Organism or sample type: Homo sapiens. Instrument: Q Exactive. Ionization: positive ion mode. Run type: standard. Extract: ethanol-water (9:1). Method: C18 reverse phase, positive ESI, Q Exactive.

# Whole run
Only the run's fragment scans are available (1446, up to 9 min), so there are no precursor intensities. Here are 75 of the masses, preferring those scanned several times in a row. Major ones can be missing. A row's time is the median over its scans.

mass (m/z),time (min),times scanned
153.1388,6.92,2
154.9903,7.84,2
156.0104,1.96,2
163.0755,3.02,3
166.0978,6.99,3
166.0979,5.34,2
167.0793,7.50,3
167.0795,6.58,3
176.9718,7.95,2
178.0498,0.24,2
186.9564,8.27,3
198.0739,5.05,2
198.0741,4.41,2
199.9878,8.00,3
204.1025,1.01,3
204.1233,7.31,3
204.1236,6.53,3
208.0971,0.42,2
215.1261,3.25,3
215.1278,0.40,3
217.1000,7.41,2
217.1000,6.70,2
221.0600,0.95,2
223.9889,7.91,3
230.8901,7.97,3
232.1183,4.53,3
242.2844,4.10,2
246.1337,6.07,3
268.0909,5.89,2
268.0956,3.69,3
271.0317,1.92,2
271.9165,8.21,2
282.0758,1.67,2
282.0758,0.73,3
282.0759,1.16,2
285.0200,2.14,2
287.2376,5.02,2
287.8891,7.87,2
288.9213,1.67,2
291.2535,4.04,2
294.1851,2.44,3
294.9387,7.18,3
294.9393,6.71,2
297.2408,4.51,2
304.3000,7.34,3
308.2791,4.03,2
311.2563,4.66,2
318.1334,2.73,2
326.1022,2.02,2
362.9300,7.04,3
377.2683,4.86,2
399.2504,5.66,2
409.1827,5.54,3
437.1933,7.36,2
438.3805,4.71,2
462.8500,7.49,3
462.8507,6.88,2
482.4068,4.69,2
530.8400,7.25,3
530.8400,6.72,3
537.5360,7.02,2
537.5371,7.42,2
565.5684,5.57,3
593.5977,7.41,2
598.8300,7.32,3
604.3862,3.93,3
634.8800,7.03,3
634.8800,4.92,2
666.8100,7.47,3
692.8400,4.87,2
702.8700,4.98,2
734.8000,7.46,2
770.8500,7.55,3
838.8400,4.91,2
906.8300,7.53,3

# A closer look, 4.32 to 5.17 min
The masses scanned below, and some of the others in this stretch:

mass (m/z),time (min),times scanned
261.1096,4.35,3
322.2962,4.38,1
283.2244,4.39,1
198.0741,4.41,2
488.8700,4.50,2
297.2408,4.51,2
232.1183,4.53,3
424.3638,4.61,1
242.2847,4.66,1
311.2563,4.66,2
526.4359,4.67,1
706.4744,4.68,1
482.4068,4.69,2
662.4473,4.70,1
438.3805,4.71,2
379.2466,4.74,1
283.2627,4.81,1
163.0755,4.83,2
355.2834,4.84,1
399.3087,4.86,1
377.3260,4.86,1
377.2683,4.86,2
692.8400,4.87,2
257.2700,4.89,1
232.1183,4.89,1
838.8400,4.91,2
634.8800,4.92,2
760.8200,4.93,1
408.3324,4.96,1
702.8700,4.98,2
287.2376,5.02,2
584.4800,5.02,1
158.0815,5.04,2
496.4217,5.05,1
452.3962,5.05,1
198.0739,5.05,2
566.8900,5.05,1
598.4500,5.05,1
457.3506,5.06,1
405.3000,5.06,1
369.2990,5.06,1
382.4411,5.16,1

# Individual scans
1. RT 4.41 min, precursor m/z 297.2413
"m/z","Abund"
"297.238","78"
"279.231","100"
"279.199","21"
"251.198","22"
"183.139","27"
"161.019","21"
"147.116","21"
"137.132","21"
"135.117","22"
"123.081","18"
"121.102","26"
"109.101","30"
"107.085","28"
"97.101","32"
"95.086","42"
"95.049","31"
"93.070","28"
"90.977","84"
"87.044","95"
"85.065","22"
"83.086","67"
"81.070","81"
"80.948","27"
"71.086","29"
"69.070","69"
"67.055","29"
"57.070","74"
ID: Tentative composition C18H33O3+. This scan alone may not settle the call. Estimated probability 0.81.
Fragment ions: 279.231 = C18H31O2+ (loss of H2O); 183.139 = C11H19O2+ (loss of C7H14O); 147.116 = C11H15+; 137.132 = C10H17+ (loss of C8H16O3); 135.117 = C10H15+ (loss of C8H18O3); 123.081 = C8H11O+ (loss of C10H22O2); 121.102 = C9H13+ (loss of C9H20O3); 109.101 = C8H13+ (loss of C10H20O3); 107.085 = C8H11+ (loss of C10H22O3); 97.101 = C7H13+; 95.086 = C7H11+; 95.049 = C6H7O+; 93.070 = C7H9+; 87.044 = C4H7O2+; 85.065 = C5H9O+; 83.086 = C6H11+; 81.070 = C6H9+; 71.086 = C5H11+; 69.070 = C5H9+; 67.055 = C5H7+; 57.070 = C4H9+

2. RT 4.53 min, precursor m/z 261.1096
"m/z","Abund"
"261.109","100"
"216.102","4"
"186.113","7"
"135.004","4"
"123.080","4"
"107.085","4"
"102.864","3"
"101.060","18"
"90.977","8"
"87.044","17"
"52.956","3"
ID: C13H18NaO4+; most likely C13H18O4 as [M+Na]+. No structure assigned. This ion alone may not settle the call. Estimated probability 0.91.
Fragment ions: 261.109 = precursor; 123.080 = C8H11O+ (loss of C5H7NaO3); 107.085 = C8H11+ (loss of C5H7NaO4); 101.060 = C5H9O2+ (loss of C8H9NaO2); 87.044 = C4H7O2+ (loss of C9H11NaO2)

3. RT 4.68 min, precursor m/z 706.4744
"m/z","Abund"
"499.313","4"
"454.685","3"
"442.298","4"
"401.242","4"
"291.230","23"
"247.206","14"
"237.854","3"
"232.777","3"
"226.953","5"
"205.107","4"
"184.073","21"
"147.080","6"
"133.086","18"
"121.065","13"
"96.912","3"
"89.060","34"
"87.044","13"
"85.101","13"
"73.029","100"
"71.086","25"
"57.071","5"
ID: C36H68NO12+; most likely C36H64O12 as [M+NH4]+. No structure assigned. Estimated probability 0.91.
Candidates for C36H64O12 [M+NH4]+, with the chance of each: CCCCCCCCCc1ccc(OCCOCCOCCOCCOCCOCCOCCOCCOCCOCCOC=O)cc1 (in silico) 15%; CCCCCCCCCc1ccc(OCCOCCOCCOCCOCCOCCOCCOCCOCCOCC(=O)OC)cc1 8%; CCCCCCCCCc1ccc(OCCOCCOCCOCCOCCOCCOCCOCCOCCOCCC(=O)O)cc1 7%; not listed 70%
Fragment ions: 291.230 = C19H31O2+; 247.206 = C17H27O+; 147.080 = C10H11O+; 133.086 = C6H13O3+; 121.065 = C8H9O+; 89.060 = C4H9O2+; 87.044 = C4H7O2+; 85.101 = C6H13+; 73.029 = C3H5O2+; 71.086 = C5H11+; 57.071 = C4H9+

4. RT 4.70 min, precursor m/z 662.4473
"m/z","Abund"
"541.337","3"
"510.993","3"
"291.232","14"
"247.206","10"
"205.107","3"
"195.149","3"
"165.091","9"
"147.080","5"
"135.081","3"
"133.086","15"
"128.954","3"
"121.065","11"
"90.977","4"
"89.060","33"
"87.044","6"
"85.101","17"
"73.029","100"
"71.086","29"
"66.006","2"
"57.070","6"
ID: C34H64NO11+; most likely C34H60O11 as [M+NH4]+. No structure assigned. Estimated probability 0.90. Class: Benzene and substituted derivatives.
Candidates for C34H60O11 [M+NH4]+, with the chance of each: CCCCCCCCCc1ccc(OCCOCCOCCOCCOCCOCCOCCOCCOCCOC=O)cc1 (in silico) 14%; CCCCCCCCCc1ccc(OCCOCCOCCOCCOCCOCCOCCOCCOCCC(=O)O)cc1 13%; CCCCCCCCCc1ccc(OCCOCCOCCOCCOCCOCCOCCOCCOCC(=O)OC)cc1 5%; not listed 68%
Fragment ions: 291.232 = C19H31O2+; 247.206 = C17H27O+; 165.091 = C10H13O2+; 147.080 = C10H11O+; 133.086 = C6H13O3+; 121.065 = C8H9O+; 89.060 = C4H9O2+; 87.044 = C4H7O2+; 85.101 = C6H13+; 73.029 = C3H5O2+; 71.086 = C5H11+; 57.070 = C4H9+

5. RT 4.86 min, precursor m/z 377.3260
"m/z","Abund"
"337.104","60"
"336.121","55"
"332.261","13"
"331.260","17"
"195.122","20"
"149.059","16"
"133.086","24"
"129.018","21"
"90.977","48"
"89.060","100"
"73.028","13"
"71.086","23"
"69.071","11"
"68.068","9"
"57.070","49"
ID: C21H45O5+; most likely C21H44O5 as [M+H]+. No structure assigned. Estimated probability 0.93. Class: Organooxygen compounds.
Candidates for C21H44O5 [M+H]+, with the chance of each: 2-[2-[2-(2-tridecoxyethoxy)ethoxy]ethoxy]ethanol, CCCCCCCCCCCCCOCCOCCOCCOCCO 52%; not listed 48%
Fragment ions: 195.122 = C8H19O5+ (loss of C13H26); 73.028 = C3H5O2+; 71.086 = C5H11+; 69.071 = C5H9+; 57.070 = C4H9+

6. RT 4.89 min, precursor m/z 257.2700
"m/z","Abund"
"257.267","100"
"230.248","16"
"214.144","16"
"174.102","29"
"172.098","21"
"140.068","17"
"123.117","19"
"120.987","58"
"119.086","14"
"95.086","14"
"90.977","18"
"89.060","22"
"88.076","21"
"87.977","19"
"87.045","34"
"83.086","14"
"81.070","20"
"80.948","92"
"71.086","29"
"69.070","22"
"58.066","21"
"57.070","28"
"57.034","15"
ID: Small ions: 58.066 C3H8N+, 57.070 C4H9+, 57.034 C3H5O+.

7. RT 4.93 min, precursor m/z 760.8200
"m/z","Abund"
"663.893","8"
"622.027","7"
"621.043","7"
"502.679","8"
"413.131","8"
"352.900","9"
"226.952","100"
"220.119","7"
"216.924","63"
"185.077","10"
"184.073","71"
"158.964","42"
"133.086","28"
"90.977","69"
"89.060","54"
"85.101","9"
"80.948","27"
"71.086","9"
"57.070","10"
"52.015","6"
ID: Likely salt cluster ion: C10H10O20ClNa12+. Estimated probability 0.61.

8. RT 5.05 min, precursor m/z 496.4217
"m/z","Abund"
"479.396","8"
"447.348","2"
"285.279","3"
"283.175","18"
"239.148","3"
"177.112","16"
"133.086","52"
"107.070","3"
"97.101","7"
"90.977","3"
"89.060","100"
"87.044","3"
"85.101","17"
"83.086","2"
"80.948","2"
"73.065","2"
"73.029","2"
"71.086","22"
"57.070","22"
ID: Tentatively 3,6,9,12,15,18-Hexaoxadotriacontan-1-ol, CCCCCCCCCCCCCCOCCOCCOCCOCCOCCOCCO or a related isomer (C26H54O7, [M+NH4]+). Estimated probability 0.58. Class: Organooxygen compounds.
Fragment ions: 479.396 = C26H55O7+ (loss of NH3); 283.175 = C12H27O7+; 97.101 = C7H13+; 85.101 = C6H13+; 71.086 = C5H11+; 57.070 = C4H9+

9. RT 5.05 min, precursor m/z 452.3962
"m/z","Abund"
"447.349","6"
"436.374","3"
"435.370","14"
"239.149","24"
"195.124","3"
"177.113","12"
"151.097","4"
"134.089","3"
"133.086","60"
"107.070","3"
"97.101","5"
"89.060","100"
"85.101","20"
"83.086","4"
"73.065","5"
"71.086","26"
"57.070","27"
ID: C24H54NO6+; most likely C24H50O6 as [M+NH4]+. No structure assigned. Estimated probability 0.90. Class: Organooxygen compounds. This scan alone may not settle the call.
Candidates for C24H50O6 [M+NH4]+, with the chance of each: CCCCCCCCCCCCCCOCCOCCOCCOCCOCCO 49%; not listed 51%
Fragment ions: 435.370 = C24H51O6+ (loss of NH3); 239.149 = C10H23O6+; 151.097 = C6H15O4+; 97.101 = C7H13+; 85.101 = C6H13+; 73.065 = C4H9O+; 71.086 = C5H11+; 57.070 = C4H9+

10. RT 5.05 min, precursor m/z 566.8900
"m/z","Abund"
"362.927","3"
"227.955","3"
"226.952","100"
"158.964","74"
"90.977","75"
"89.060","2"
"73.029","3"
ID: Reads as salt cluster ion. Estimated probability 0.80.

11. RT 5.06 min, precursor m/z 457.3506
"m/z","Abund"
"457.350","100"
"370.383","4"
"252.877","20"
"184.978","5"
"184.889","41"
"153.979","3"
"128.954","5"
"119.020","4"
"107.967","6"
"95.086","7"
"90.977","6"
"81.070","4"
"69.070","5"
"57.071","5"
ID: Comes out with scan 9, and the two masses fit one molecule, C24H50O6, as [M+NH4]+ there and [M+Na]+ here. From this scan alone: Small ions: 95.086 C7H11+, 81.070 C6H9+, 69.070 C5H9+, 57.071 C4H9+.

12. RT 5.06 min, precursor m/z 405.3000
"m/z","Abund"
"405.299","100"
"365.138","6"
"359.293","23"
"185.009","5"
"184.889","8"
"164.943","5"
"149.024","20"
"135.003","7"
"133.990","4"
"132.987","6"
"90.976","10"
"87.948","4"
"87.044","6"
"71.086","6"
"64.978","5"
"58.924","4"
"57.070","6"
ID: Tentative composition C25H41O4+.

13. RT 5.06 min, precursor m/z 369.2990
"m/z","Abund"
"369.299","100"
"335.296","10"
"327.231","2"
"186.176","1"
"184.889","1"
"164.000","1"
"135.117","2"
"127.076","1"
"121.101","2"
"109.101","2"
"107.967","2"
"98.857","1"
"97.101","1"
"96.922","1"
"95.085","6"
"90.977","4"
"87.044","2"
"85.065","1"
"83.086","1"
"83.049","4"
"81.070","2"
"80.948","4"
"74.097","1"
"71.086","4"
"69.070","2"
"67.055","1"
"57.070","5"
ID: Tentative composition C22H41O4+. This scan alone may not settle the call. Estimated probability 0.80.
Fragment ions: 369.299 = precursor; 135.117 = C10H15+; 127.076 = C7H11O2+; 121.101 = C9H13+; 109.101 = C8H13+; 97.101 = C7H13+; 95.085 = C7H11+; 87.044 = C4H7O2+; 85.065 = C5H9O+; 83.086 = C6H11+; 83.049 = C5H7O+; 81.070 = C6H9+; 71.086 = C5H11+; 69.070 = C5H9+; 67.055 = C5H7+; 57.070 = C4H9+

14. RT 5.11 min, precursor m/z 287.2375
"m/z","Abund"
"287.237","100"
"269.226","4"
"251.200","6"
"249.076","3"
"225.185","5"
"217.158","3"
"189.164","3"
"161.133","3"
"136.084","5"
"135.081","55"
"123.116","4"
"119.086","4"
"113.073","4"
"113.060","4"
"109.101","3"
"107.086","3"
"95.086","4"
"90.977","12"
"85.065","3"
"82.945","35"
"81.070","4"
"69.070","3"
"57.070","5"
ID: C20H31O+; most likely C20H30O as [M+H]+. No structure assigned. Estimated probability 0.73.
Candidates for C20H30O [M+H]+, with the chance of each: CC1=CC23CCC4C(C)(C)CCCC4(C)C2CC1CC3=O 5%; Ferruginol, CC(C)c1cc2c(cc1O)C1(C)CCCC(C)(C)C1CC2 5%; not listed 90%
Fragment ions: 287.237 = precursor; 269.226 = C20H29+ (loss of H2O); 217.158 = C15H21O+ (loss of C5H10); 189.164 = C14H21+ (loss of C6H10O); 161.133 = C12H17+ (loss of C8H14O); 135.081 = C9H11O+ (loss of C11H20); 123.116 = C9H15+ (loss of C11H16O); 119.086 = C9H11+ (loss of C11H20O); 109.101 = C8H13+ (loss of C12H18O); 107.086 = C8H11+ (loss of C12H20O); 95.086 = C7H11+ (loss of C13H20O); 85.065 = C5H9O+; 81.070 = C6H9+; 69.070 = C5H9+; 57.070 = C4H9+

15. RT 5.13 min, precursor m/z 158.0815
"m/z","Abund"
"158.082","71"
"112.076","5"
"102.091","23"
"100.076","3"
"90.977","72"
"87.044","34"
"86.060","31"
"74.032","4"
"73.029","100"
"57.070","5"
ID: Tentative composition C7H12NO3+. Estimated probability 0.81.
Fragment ions: 158.082 = precursor; 112.076 = C6H10NO+ (loss of CH2O2); 102.091 = C5H12NO+ (loss of C2O2); 87.044 = C4H7O2+ (loss of C3H5NO); 86.060 = C4H8NO+ (loss of C3H4O2); 73.029 = C3H5O2+ (loss of C4H7NO); 57.070 = C4H9+ (loss of C3H3NO3)

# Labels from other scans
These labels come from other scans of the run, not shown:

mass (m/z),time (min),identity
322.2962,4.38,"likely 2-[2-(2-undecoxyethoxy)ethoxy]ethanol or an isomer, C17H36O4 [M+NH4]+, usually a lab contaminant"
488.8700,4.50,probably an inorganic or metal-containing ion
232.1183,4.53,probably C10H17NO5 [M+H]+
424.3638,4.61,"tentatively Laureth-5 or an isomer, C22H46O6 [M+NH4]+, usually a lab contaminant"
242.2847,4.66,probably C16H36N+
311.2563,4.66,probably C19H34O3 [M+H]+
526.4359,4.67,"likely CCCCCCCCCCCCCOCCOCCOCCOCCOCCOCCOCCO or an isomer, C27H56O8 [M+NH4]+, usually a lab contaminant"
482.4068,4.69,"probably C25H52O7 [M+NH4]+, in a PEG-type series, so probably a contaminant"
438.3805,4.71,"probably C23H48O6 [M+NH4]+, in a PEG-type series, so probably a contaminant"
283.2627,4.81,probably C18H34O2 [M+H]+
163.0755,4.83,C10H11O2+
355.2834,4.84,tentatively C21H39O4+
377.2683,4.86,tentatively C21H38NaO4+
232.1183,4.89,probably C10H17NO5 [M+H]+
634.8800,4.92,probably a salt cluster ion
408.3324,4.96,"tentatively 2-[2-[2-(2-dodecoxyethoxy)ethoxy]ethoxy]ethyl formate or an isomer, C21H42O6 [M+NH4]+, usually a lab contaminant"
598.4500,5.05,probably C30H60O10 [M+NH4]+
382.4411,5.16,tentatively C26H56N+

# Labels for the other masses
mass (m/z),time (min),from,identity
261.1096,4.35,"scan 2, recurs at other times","probably C13H18O4 [M+Na]+ (perhaps background, or a peak's tail)"
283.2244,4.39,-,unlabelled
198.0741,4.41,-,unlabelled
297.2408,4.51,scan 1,tentatively C18H33O3+
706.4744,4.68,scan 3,"probably C36H64O12 [M+NH4]+, in a PEG-type series, so probably a contaminant"
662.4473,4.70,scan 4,"probably C34H60O11 [M+NH4]+, in a PEG-type series, so probably a contaminant"
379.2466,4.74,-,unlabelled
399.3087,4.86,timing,probably [M+Na]+ of the molecule that gives 377.3260 (C21H44O5)
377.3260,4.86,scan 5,probably C21H44O5 [M+H]+
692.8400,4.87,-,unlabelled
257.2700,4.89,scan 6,unlabelled
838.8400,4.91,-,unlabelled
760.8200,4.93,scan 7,probably a salt cluster ion
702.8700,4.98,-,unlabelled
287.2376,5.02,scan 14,probably C20H30O [M+H]+
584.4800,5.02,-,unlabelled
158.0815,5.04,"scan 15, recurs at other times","tentatively C7H12NO3+ (perhaps background, or a peak's tail)"
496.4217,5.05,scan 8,"tentatively 3,6,9,12,15,18-Hexaoxadotriacontan-1-ol or an isomer, C26H54O7 [M+NH4]+, usually a lab contaminant"
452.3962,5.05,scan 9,probably C24H50O6 [M+NH4]+
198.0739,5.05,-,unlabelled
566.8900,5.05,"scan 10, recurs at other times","probably a salt cluster ion (perhaps background, or a peak's tail)"
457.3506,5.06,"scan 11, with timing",probably [M+Na]+ of the molecule that gives 452.3962 (C24H50O6)
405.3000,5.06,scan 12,tentatively C25H41O4+
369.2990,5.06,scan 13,tentatively C22H41O4+

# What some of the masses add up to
- At 4.86 min, 2 masses probably come from one molecule, C21H44O5: 377.3260 [M+H]+ and 399.3087 [M+Na]+.
- At 5.05 min, 2 masses probably come from one molecule, C24H50O6: 452.3962 [M+NH4]+ and 457.3506 [M+Na]+.